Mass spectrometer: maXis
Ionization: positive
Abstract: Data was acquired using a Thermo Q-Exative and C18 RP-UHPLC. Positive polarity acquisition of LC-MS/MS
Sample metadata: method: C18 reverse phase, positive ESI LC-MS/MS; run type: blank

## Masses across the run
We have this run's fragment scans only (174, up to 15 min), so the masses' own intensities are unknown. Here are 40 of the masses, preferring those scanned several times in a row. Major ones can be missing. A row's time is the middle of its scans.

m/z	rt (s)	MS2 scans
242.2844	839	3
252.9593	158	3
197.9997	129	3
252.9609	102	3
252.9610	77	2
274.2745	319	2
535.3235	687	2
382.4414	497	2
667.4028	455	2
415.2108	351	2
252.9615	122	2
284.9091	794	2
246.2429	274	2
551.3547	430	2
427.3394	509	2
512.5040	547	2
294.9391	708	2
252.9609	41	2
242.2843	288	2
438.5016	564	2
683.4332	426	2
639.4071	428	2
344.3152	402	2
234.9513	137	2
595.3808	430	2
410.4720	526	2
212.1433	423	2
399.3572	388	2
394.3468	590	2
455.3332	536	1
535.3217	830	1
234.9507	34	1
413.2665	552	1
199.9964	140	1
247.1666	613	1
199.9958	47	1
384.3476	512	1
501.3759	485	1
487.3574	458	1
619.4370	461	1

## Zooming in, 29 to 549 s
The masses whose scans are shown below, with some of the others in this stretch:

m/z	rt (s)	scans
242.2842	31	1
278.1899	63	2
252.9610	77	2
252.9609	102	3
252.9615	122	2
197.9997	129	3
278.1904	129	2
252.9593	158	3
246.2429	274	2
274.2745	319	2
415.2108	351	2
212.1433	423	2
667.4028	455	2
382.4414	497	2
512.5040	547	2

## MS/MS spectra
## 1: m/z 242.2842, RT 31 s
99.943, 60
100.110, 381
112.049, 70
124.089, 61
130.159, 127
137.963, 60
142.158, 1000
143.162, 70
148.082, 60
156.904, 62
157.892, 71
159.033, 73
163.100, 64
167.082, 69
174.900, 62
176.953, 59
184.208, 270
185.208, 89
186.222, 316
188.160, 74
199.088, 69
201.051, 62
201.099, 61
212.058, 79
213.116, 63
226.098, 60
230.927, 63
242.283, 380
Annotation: Ion formula C16H36N+; adduct and structure open. Class: Organonitrogen compounds.
Fragment ions:
- 242.283 = C16H36N+ (precursor)
- 186.222 = C12H28N+ (loss of C4H8)
- 142.158 = C9H20N+ (loss of C7H16)
- 130.159 = C8H20N+ (loss of C8H16)

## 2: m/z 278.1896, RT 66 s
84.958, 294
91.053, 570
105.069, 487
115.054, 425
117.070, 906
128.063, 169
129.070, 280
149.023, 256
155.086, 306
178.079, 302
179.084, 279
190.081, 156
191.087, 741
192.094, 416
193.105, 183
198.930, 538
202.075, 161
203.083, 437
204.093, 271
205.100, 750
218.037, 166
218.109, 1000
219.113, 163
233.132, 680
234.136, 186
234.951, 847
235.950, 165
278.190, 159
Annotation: Ion formula C20H24N+; adduct and structure open. Class: Dibenzocycloheptenes.
Fragment ions:
- 278.190 = C20H24N+ (precursor)
- 233.132 = C18H17+ (loss of C2H7N)
- 205.100 = C16H13+ (loss of C4H11N)
- 191.087 = C15H11+ (loss of C5H13N)
- 179.084 = C14H11+ (loss of C6H13N)
- 155.086 = C12H11+ (loss of C8H13N)
- 129.070 = C10H9+ (loss of C10H15N)
- 117.070 = C9H9+ (loss of C11H15N)
- 115.054 = C9H7+ (loss of C11H17N)
- 105.069 = C8H9+ (loss of C12H15N)
- 91.053 = C7H7+ (loss of C13H17N)

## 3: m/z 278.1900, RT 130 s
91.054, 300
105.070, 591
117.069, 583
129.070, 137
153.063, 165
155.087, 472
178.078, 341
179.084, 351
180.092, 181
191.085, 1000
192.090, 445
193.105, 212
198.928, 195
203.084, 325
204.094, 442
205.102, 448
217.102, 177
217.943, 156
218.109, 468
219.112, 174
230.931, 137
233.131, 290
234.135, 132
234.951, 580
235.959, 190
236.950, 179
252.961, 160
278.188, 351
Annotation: Ion formula C20H24N+; adduct and structure open. Class: Dibenzocycloheptenes.
Fragment ions:
- 278.188 = C20H24N+ (precursor)
- 233.131 = C18H17+ (loss of C2H7N)
- 205.102 = C16H13+ (loss of C4H11N)
- 191.085 = C15H11+ (loss of C5H13N)
- 179.084 = C14H11+ (loss of C6H13N)
- 155.087 = C12H11+ (loss of C8H13N)
- 129.070 = C10H9+ (loss of C10H15N)
- 117.069 = C9H9+ (loss of C11H15N)
- 105.070 = C8H9+ (loss of C12H15N)
- 91.054 = C7H7+ (loss of C13H17N)

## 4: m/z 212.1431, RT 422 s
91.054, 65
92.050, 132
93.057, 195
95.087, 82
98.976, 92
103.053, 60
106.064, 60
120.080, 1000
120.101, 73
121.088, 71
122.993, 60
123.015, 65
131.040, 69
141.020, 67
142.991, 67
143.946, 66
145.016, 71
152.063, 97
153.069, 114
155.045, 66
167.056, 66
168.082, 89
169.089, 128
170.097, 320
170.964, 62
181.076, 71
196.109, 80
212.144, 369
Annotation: Likely formula C15H17N ([M+H]+, ion C15H18N+).
Structure candidates for C15H17N [M+H]+, most likely first:
- N-phenyl-4-propan-2-ylaniline, CC(C)c1ccc(Nc2ccccc2)cc1 (22%)
- 2-(4-phenylbutyl)pyridine, c1ccc(CCCCc2ccccn2)cc1 (17%)
- not listed (61%)
Fragment ions:
- 212.144 = C15H18N+ (precursor)
- 170.097 = C12H12N+ (loss of C3H6)
- 168.082 = C12H10N+ (loss of C3H8)
- 153.069 = C12H9+ (loss of C3H9N)
- 120.080 = C8H10N+ (loss of C7H8)
- 106.064 = C7H8N+ (loss of C8H10)
- 103.053 = C8H7+ (loss of C7H11N)
- 95.087 = C7H11+ (loss of C8H7N)
- 92.050 = C6H6N+ (loss of C9H12)
- 91.054 = C7H7+ (loss of C8H11N)

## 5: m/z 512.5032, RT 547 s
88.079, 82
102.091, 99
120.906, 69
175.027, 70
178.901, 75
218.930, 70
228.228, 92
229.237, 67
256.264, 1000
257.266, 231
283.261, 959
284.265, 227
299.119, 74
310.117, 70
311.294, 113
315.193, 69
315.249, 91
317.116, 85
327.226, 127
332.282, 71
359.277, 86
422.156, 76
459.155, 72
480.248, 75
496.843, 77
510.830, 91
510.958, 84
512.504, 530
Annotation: Ion formula C32H66NO3+; adduct and structure open.
Fragment ions:
- 512.504 = C32H66NO3+ (precursor)
- 311.294 = C20H39O2+
- 283.261 = C18H35O2+
- 256.264 = C16H34NO+
- 102.091 = C5H12NO+

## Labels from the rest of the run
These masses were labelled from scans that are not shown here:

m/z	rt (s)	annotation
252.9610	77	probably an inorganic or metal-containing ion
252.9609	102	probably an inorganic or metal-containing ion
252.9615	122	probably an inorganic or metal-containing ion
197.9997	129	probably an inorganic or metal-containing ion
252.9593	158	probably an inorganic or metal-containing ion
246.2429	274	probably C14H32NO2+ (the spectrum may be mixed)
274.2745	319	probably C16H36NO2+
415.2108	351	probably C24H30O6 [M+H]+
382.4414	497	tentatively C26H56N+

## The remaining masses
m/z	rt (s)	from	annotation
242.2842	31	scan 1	C16H36N+
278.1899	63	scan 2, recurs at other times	C20H24N+ (perhaps background, or a peak's tail)
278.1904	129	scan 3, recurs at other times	C20H24N+ (perhaps background, or a peak's tail)
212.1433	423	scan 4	probably C15H17N [M+H]+
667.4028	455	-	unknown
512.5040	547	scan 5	C32H66NO3+